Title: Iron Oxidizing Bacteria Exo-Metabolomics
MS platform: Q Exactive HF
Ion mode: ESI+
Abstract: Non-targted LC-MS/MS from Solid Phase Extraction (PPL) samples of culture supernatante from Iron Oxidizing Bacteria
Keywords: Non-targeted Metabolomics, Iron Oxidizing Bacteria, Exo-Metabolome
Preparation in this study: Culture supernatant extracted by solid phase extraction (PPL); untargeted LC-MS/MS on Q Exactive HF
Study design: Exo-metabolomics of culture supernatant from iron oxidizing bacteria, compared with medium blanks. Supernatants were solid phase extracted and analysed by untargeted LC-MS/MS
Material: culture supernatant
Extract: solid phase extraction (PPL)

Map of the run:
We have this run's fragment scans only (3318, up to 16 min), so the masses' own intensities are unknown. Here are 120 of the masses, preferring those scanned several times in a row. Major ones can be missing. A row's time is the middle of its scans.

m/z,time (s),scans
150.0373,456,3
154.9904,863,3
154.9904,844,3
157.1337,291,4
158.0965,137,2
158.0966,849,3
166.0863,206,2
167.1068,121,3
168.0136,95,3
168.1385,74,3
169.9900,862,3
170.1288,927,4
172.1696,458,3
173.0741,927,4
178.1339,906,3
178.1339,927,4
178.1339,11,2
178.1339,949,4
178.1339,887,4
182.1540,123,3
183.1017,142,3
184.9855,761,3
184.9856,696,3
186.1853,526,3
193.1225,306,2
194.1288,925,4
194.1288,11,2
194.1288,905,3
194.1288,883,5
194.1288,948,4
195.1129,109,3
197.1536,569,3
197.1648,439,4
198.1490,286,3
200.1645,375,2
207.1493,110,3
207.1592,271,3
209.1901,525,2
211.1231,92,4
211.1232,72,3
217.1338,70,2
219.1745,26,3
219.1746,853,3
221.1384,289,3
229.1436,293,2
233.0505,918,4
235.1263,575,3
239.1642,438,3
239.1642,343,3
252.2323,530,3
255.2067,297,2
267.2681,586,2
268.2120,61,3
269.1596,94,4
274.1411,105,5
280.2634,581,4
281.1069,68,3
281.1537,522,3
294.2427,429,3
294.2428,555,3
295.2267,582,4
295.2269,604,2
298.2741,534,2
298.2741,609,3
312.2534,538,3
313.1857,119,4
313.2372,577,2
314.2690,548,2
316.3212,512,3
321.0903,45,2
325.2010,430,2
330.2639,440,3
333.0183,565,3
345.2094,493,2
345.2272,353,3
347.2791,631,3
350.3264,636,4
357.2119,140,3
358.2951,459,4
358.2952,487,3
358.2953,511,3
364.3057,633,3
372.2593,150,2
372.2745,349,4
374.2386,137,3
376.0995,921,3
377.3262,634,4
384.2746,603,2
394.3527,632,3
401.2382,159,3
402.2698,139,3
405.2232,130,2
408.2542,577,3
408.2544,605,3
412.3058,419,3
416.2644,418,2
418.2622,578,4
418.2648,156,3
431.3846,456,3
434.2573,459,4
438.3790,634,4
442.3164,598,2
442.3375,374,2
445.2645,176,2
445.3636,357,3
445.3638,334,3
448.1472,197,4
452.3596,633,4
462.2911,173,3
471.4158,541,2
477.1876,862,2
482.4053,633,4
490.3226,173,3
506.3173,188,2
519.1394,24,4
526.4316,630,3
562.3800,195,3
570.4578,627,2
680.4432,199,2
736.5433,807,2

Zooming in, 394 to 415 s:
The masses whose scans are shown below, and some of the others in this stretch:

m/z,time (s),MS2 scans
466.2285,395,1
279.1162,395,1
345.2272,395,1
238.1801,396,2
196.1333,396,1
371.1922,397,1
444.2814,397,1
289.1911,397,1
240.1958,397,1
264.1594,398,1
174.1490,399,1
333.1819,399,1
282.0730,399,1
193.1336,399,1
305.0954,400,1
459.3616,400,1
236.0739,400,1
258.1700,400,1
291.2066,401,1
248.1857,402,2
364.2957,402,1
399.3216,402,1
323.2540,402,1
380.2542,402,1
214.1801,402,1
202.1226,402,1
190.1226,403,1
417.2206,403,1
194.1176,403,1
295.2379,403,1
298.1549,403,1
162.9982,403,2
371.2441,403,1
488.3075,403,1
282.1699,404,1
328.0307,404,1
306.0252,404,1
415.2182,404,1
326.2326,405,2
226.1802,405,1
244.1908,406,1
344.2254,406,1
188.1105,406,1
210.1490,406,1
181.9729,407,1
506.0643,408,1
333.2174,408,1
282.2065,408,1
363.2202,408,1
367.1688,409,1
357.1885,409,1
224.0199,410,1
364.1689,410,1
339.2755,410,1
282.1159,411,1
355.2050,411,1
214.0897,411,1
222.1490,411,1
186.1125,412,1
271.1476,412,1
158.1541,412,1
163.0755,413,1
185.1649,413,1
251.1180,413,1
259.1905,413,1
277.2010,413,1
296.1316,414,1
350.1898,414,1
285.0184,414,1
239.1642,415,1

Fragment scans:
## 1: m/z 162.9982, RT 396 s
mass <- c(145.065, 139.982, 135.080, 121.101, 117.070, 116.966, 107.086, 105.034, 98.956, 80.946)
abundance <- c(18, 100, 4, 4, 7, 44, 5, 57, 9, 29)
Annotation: Reads as inorganic or metal-containing ion. A better scan would help confirm this.

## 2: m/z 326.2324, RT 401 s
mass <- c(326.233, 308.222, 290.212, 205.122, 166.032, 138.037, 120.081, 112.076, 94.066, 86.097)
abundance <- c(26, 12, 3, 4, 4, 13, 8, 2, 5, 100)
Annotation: Likely formula C18H31NO4 ([M+H]+, ion C18H32NO4+).
Assigned peaks:
- 86.097 C5H12N+
- 94.066 C6H8N+
- 120.081 C8H10N+
- 326.233 C18H32NO4+ (precursor)

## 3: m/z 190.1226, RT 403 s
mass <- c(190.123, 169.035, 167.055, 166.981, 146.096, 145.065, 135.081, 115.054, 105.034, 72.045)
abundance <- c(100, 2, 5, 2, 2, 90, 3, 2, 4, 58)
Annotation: Likely formula C12H15NO ([M+H]+, ion C12H16NO+).
Assigned peaks:
- 72.045 C3H6NO+
- 105.034 C7H5O+ (C5H11N lost)
- 145.065 C10H9O+ (C2H7N lost)
- 190.123 C12H16NO+ (precursor)

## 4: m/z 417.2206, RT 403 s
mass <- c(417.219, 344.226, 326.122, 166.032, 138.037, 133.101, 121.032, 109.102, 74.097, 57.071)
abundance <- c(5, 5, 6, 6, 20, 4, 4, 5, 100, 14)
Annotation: Low-mass fragments fit 74.097 C4H12N+, 57.071 C4H9+. Ranked ion formulas (unconfirmed): C23H33N2O3S+ 0.45. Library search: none.

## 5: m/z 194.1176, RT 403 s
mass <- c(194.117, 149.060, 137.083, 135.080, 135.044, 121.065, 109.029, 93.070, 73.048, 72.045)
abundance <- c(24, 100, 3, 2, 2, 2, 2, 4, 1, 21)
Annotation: Likely formula C11H15NO2 ([M+H]+, ion C11H16NO2+).
Assigned peaks:
- 72.045 C3H6NO+
- 93.070 C7H9+
- 149.060 C9H9O2+ (C2H7N lost)
- 194.117 C11H16NO2+ (precursor)

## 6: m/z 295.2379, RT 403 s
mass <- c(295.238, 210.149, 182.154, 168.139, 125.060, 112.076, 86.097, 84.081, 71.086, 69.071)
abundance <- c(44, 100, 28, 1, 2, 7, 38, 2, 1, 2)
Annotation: Likely formula C17H30N2O2 ([M+H]+, ion C17H31N2O2+).
Ranked candidates for C17H30N2O2 [M+H]+:
- O=C(CCCCCC(=O)N1CCCCC1)N1CCCCC1 (in silico) (0.13)
- other (0.87)
Assigned peaks:
- 86.097 C5H12N+
- 112.076 C6H10NO+
- 182.154 C11H20NO+
- 210.149 C12H20NO2+ (C5H11N lost)
- 295.238 C17H31N2O2+ (precursor)

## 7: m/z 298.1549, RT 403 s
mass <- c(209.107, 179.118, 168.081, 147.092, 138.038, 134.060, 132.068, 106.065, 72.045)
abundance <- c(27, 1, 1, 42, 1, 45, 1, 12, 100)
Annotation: Likely formula C17H19N3O2 ([M+H]+, ion C17H20N3O2+).
Ranked candidates for C17H19N3O2 [M+H]+:
- CN(C)C(=O)N(C(=O)N(C)c1ccccc1)c1ccccc1 (in silico) (0.17)
- other (0.83)
Assigned peaks:
- 72.045 C3H6NO+
- 106.065 C7H8N+
- 134.060 C8H8NO+
- 147.092 C9H11N2+
- 209.107 C14H13N2+ (C3H7NO2 lost)

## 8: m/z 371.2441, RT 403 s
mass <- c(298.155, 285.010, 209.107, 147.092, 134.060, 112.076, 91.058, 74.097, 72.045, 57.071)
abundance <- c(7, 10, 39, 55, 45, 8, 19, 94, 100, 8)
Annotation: Low-mass fragments fit 134.060 C8H8NO+, 112.076 C6H10NO+, 74.097 C4H12N+, 72.045 C3H6NO+. No confident formula. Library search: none.

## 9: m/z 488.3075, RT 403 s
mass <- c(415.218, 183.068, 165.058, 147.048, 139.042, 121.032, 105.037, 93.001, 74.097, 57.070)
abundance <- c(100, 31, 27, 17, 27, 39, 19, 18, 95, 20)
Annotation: Low-mass fragments fit 74.097 C4H12N+, 57.070 C4H9+. No confident formula. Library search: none.

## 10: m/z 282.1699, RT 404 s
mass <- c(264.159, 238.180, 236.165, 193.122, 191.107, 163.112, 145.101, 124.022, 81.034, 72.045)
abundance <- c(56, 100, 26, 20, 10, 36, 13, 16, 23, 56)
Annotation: Ion formula C15H24NO4+; adduct and structure open.
Assigned peaks:
- 72.045 C3H6NO+
- 81.034 C5H5O+
- 145.101 C11H13+
- 163.112 C11H15O+
- 191.107 C12H15O2+ (C3H9NO2 lost)
- 193.122 C12H17O2+ (C3H7NO2 lost)
- 236.165 C14H22NO2+ (CH2O2 lost)
- 238.180 C14H24NO2+ (CO2 lost)
- 264.159 C15H22NO3+ (H2O lost)

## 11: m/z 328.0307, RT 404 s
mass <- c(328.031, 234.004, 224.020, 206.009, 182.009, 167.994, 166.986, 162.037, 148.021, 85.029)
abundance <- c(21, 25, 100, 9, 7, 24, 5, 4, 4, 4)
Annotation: Ranked ion formulas (unconfirmed): C12H10NO10+ 0.73; C9H12N3NaO7P+ 0.10. Under C12H10NO10+: peaks explained: 224.020 C9H6NO6+, 182.009 C7H4NO5+. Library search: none.

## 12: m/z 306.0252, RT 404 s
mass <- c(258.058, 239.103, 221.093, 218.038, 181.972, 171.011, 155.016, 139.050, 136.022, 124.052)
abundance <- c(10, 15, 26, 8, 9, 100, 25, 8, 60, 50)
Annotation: Tentative composition C14H12NO3S2+.
Assigned peaks:
- 124.052 C7H8O2+•
- 136.022 C7H6NS+
- 155.016 C7H7O2S+
- 171.011 C7H7O3S+

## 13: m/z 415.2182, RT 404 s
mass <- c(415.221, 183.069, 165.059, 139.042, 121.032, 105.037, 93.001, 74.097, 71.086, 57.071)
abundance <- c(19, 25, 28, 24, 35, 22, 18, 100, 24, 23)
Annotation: Low-mass fragments fit 74.097 C4H12N+, 71.086 C5H11+, 57.071 C4H9+. No confident formula. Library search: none.

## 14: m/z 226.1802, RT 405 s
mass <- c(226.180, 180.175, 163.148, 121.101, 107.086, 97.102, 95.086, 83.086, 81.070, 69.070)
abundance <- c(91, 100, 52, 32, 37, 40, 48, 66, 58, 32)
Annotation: Ion formula C13H24NO2+; adduct and structure open.
Assigned peaks:
- 69.070 C5H9+
- 81.070 C6H9+
- 83.086 C6H11+
- 95.086 C7H11+
- 97.102 C7H13+
- 107.086 C8H11+
- 121.101 C9H13+
- 163.148 C12H19+ (CH5NO2 lost)
- 180.175 C12H22N+ (CH2O2 lost)
- 226.180 C13H24NO2+ (precursor)

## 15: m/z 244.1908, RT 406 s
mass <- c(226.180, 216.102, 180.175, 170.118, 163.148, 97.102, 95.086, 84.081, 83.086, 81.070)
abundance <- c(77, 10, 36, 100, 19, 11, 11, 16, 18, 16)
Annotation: Likely formula C13H25NO3 ([M+H]+, ion C13H26NO3+).
Ranked candidates for C13H25NO3 [M+H]+:
- 13-amino-13-oxotridecanoic acid, NC(=O)CCCCCCCCCCCC(=O)O (in silico) (0.21)
- other (0.79)
Assigned peaks:
- 81.070 C6H9+
- 83.086 C6H11+
- 84.081 C5H10N+
- 95.086 C7H11+
- 97.102 C7H13+
- 163.148 C12H19+
- 170.118 C9H16NO2+ (C4H10O lost)
- 180.175 C12H22N+ (CH2O2 + H2O lost)
- 226.180 C13H24NO2+ (H2O lost)

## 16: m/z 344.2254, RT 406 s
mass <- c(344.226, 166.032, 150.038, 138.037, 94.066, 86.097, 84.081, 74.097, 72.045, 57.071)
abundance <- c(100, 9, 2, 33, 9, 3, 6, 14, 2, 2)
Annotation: Tentative composition C18H34NO3S+.
Assigned peaks:
- 57.071 C4H9+
- 72.045 C3H6NO+
- 74.097 C4H12N+
- 84.081 C5H10N+
- 86.097 C5H12N+
- 94.066 C6H8N+
- 138.037 C7H8NS+
- 150.038 C8H8NS+
- 166.032 C8H8NOS+
- 344.226 C18H34NO3S+ (precursor)

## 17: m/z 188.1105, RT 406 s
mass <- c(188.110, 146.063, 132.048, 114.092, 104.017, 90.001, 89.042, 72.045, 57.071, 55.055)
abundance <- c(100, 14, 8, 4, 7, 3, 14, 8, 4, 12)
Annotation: Ion formula C9H18NOS+; adduct and structure open.
Assigned peaks:
- 55.055 C4H7+
- 57.071 C4H9+
- 72.045 C3H6NO+
- 89.042 C4H9S+ (C5H9NO lost)
- 90.001 C2H4NOS+ (C7H14 lost)
- 104.017 C3H6NOS+ (C6H12 lost)
- 114.092 C6H12NO+ (C3H6S lost)
- 132.048 C5H10NOS+ (C4H8 lost)
- 146.063 C6H12NOS+ (C3H6 lost)
- 188.110 C9H18NOS+ (precursor)

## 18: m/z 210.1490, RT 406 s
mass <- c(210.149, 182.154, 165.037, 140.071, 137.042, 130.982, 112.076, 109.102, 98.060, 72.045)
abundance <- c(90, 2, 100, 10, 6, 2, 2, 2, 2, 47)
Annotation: Tentative composition C12H20NO2+.

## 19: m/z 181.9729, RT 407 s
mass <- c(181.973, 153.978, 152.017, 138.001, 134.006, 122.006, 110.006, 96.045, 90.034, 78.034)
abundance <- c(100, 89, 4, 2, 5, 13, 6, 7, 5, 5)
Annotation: Likely formula C7H3NOS2 ([M+H]+, ion C7H4NOS2+).
Assigned peaks:
- 78.034 C5H4N+
- 90.034 C6H4N+ (COS2 lost)
- 110.006 C5H4NS+ (C2OS lost)
- 122.006 C6H4NS+ (COS lost)
- 134.006 C7H4NS+ (OS lost)
- 153.978 C6H4NS2+ (CO lost)
- 181.973 C7H4NOS2+ (precursor)

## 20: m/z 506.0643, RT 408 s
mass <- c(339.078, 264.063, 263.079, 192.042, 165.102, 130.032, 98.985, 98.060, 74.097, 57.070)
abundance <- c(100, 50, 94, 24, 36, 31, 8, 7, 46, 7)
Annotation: Low-mass fragments fit 165.102 C9H13N2O+, 98.060 C5H8NO+, 74.097 C4H12N+, 57.070 C4H9+. No confident formula. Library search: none.

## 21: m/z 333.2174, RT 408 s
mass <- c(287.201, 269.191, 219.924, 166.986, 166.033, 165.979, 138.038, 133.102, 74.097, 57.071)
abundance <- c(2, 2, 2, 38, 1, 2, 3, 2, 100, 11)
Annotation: Low-mass fragments fit 74.097 C4H12N+, 57.071 C4H9+. No confident formula. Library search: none.

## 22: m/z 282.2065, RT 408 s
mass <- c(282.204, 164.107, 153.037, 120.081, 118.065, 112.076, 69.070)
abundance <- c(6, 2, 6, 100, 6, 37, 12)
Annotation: Likely formula C16H27NO3 ([M+H]+, ion C16H28NO3+).
Ranked candidates for C16H27NO3 [M+H]+:
- N-[2-[2-(2-butoxyethoxy)ethoxy]ethyl]aniline, CCCCOCCOCCOCCNc1ccccc1 (0.22)
- 1-(2-butoxyethoxy)-3-(4-methylanilino)propan-2-ol, CCCCOCCOCC(O)CNc1ccc(C)cc1 (0.04)
- 1-(2-butoxyethoxy)-3-(2-methylanilino)propan-2-ol, CCCCOCCOCC(O)CNc1ccccc1C (0.04)
- other (0.70)
Assigned peaks:
- 69.070 C5H9+
- 112.076 C6H10NO+
- 118.065 C8H8N+
- 120.081 C8H10N+
- 282.204 C16H28NO3+ (precursor)

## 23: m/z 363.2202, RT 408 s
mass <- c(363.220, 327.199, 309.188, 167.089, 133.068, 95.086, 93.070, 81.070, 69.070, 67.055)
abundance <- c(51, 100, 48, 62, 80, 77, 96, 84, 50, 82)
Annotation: Tentative composition C18H35O5S+.
Assigned peaks:
- 67.055 C5H7+
- 69.070 C5H9+
- 81.070 C6H9+
- 93.070 C7H9+
- 95.086 C7H11+
- 133.068 C6H13OS+
- 167.089 C10H15S+
- 363.220 C18H35O5S+ (precursor)

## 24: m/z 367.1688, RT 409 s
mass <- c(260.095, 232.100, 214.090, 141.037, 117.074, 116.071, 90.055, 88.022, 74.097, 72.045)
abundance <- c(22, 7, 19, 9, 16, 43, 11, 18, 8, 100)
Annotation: Low-mass fragments fit 116.071 C5H10NO2+, 90.055 C3H8NO2+, 74.097 C4H12N+, 72.045 C3H6NO+. Ranked ion formulas (unconfirmed): C18H27N2O4S+ 0.39. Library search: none.

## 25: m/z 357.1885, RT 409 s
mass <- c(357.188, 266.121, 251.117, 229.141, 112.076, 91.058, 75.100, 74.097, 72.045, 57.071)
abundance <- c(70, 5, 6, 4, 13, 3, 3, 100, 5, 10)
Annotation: Low-mass fragments fit 112.076 C6H10NO+, 74.097 C4H12N+. No confident formula. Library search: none.

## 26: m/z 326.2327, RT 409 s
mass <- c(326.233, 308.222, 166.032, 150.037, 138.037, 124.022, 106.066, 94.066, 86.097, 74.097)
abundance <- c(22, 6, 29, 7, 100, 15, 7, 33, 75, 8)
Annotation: Ion formula C18H32NO4+; adduct and structure open. A better scan would help confirm this. Much of the strong signal is not assigned to this ion.

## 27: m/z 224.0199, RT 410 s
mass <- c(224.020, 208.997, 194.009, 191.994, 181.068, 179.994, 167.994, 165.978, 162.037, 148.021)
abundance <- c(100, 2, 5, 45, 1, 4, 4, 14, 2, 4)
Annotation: Tentative composition C10H10NOS2+.
Ranked candidates for C10H11NO2S2 [M+H-H2O]+:
- COC(O)CSc1nc2ccccc2s1 (in silico) (0.12)
- other (0.88)
Assigned peaks:
- 148.021 C8H6NS+ (C2H4OS lost)
- 162.037 C9H8NS+ (CH2OS lost)
- 165.978 C7H4NS2+ (C3H6O lost)
- 167.994 C7H6NS2+ (C3H4O lost)
- 179.994 C8H6NS2+ (C2H4O lost)
- 191.994 C9H6NS2+ (CH4O lost)
- 194.009 C9H8NS2+ (CH2O lost)
- 224.020 C10H10NOS2+ (precursor)

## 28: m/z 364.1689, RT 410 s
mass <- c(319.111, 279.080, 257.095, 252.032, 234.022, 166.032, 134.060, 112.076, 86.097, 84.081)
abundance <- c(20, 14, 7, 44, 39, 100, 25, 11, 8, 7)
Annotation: Neutral losses: C2H7N to 319.111. Low-mass fragments fit 134.060 C8H8NO+, 112.076 C6H10NO+, 86.097 C5H12N+, 84.081 C5H10N+. No confident formula. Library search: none.

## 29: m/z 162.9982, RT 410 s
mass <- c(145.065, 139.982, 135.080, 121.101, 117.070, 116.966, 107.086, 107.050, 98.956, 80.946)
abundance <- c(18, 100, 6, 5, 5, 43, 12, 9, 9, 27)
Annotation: Reads as inorganic or metal-containing ion.

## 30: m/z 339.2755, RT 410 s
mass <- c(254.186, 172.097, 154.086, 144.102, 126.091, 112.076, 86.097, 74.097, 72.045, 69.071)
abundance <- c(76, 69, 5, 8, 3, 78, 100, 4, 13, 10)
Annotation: Low-mass fragments fit 144.102 C7H14NO2+, 112.076 C6H10NO+, 86.097 C5H12N+, 72.045 C3H6NO+, 69.071 C5H9+. Often a marker: 86.097 (leucine or isoleucine immonium); isomers are possible. No confident formula. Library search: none.

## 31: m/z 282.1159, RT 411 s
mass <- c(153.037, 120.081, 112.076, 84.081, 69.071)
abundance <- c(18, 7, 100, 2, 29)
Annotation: Likely formula C14H19NO3S ([M+H]+, ion C14H20NO3S+).
Assigned peaks:
- 69.071 C5H9+
- 112.076 C6H10NO+
- 120.081 C8H10N+
- 153.037 C8H9OS+

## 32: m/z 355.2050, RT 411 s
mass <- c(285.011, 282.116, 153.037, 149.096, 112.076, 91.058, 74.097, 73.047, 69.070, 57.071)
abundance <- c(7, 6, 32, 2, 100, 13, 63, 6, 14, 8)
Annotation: Ranked ion formulas (unconfirmed): C18H31N2O3S+ 0.60. Top candidate: [M+H]+ of C18H30N2O3S. Under C18H31N2O3S+: peaks explained: 282.116 C14H20NO3S+, 153.037 C8H9OS+, 112.076 C6H10NO+, 91.058 C4H11S+, 74.097 C4H12N+, 69.070 C5H9+, 57.071 C4H9+. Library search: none.

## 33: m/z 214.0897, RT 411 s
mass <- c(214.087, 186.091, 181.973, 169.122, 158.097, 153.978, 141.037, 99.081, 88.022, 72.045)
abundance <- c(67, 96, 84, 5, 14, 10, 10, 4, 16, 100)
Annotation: Low-mass fragments fit 72.045 C3H6NO+. No confident formula. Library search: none.

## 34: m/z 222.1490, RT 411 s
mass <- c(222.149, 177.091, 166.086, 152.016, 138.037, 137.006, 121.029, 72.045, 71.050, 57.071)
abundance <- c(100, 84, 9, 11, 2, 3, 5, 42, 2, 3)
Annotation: Ion formula C13H20NO2+; adduct and structure open. Class: Benzene and substituted derivatives.
Assigned peaks:
- 57.071 C4H9+
- 72.045 C3H6NO+
- 121.029 C7H5O2+
- 166.086 C9H12NO2+ (C4H8 lost)
- 177.091 C11H13O2+ (C2H7N lost)
- 222.149 C13H20NO2+ (precursor)

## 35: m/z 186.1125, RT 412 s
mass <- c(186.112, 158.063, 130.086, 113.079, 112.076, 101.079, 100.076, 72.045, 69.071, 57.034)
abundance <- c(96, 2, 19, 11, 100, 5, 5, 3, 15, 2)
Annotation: Ion formula C9H16NO3+; adduct and structure open.
Assigned peaks:
- 69.071 C5H9+
- 100.076 C5H10NO+ (C4H6O2 lost)
- 112.076 C6H10NO+ (C3H6O2 lost)
- 130.086 C6H12NO2+ (C3H4O lost)
- 186.112 C9H16NO3+ (precursor)

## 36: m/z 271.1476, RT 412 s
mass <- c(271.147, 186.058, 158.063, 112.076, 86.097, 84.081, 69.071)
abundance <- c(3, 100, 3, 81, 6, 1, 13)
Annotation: Likely formula C13H22N2O2S ([M+H]+, ion C13H23N2O2S+).
Ranked candidates for C13H22N2O2S [M+H]+:
- O=C(CSC(=O)N1CCCCC1)N1CCCCC1 (in silico) (0.10)
- other (0.90)
Assigned peaks:
- 69.071 C5H9+
- 86.097 C5H12N+
- 112.076 C6H10NO+
- 186.058 C8H12NO2S+ (C5H11N lost)
- 271.147 C13H23N2O2S+ (precursor)

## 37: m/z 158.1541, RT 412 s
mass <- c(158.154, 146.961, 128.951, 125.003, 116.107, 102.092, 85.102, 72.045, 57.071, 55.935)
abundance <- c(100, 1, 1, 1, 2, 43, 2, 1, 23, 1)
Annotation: Likely formula C9H19NO ([M+H]+, ion C9H20NO+).
Assigned peaks:
- 57.071 C4H9+
- 85.102 C6H13+ (C3H7NO lost)
- 102.092 C5H12NO+ (C4H8 lost)
- 158.154 C9H20NO+ (precursor)

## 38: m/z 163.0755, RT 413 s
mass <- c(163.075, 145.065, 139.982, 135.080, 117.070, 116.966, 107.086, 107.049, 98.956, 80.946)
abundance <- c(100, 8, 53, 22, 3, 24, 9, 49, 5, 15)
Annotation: Ion formula C10H11O2+; adduct and structure open.

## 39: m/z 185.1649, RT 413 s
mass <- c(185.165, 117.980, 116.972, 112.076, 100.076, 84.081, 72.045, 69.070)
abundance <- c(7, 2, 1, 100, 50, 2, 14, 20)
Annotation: Ion formula C10H21N2O+; adduct and structure open.
Assigned peaks:
- 69.070 C5H9+
- 72.045 C3H6NO+
- 100.076 C5H10NO+ (C5H11N lost)
- 112.076 C6H10NO+ (C4H11N lost)
- 185.165 C10H21N2O+ (precursor)

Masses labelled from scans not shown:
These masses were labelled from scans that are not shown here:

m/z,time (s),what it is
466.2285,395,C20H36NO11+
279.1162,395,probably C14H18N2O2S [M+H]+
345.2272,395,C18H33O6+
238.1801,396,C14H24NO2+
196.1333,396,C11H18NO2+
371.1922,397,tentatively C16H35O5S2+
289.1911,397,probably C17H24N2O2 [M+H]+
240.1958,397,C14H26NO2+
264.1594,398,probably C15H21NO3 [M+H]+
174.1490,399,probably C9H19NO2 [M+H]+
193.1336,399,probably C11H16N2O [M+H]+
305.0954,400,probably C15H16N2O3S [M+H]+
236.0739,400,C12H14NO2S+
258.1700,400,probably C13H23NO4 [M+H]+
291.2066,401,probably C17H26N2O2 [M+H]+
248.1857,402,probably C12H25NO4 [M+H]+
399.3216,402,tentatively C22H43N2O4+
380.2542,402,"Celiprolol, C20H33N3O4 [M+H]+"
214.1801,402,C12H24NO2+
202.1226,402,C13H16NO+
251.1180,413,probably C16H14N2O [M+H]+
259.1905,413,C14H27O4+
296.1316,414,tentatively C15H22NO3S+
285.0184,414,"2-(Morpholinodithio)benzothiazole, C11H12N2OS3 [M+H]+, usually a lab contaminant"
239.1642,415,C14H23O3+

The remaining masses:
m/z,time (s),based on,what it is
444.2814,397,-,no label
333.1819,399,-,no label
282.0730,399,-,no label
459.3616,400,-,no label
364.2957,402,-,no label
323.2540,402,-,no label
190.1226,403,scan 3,probably C12H15NO [M+H]+
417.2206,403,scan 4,no label
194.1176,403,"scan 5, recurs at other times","probably C11H15NO2 [M+H]+ (perhaps background, or a peak's tail)"
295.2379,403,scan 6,probably C17H30N2O2 [M+H]+
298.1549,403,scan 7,probably C17H19N3O2 [M+H]+
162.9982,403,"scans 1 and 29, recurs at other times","probably an inorganic or metal-containing ion (perhaps background, or a peak's tail)"
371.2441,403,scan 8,no label
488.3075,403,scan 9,no label
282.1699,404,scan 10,C15H24NO4+
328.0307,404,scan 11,no label
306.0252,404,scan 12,tentatively C14H12NO3S2+
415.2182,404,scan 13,no label
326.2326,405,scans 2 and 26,probably C18H31NO4 [M+H]+
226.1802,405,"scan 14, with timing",probably [M+H-H2O]+ of the molecule that gives 244.1908 (C13H25NO3)
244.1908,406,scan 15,probably C13H25NO3 [M+H]+
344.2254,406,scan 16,tentatively C18H34NO3S+
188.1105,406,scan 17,C9H18NOS+
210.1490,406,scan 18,tentatively C12H20NO2+
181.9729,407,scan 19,probably C7H3NOS2 [M+H]+
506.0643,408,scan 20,no label
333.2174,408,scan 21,no label
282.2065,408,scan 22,probably C16H27NO3 [M+H]+
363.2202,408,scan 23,tentatively C18H35O5S+
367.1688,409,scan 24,no label
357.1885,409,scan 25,no label
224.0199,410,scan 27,tentatively C10H10NOS2+
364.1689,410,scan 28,no label
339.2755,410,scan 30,no label
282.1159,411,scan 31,probably C14H19NO3S [M+H]+
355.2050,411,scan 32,no label
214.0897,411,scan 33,no label
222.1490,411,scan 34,C13H20NO2+
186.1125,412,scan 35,C9H16NO3+
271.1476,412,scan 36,probably C13H22N2O2S [M+H]+
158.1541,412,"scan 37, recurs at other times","probably C9H19NO [M+H]+ (perhaps background, or a peak's tail)"
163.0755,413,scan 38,probably C10H11O2+
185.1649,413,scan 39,C10H21N2O+
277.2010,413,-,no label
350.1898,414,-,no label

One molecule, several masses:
- At 406 s, 2 masses probably come from one molecule, C13H25NO3: 244.1908 [M+H]+ and 226.1802 [M+H-H2O]+.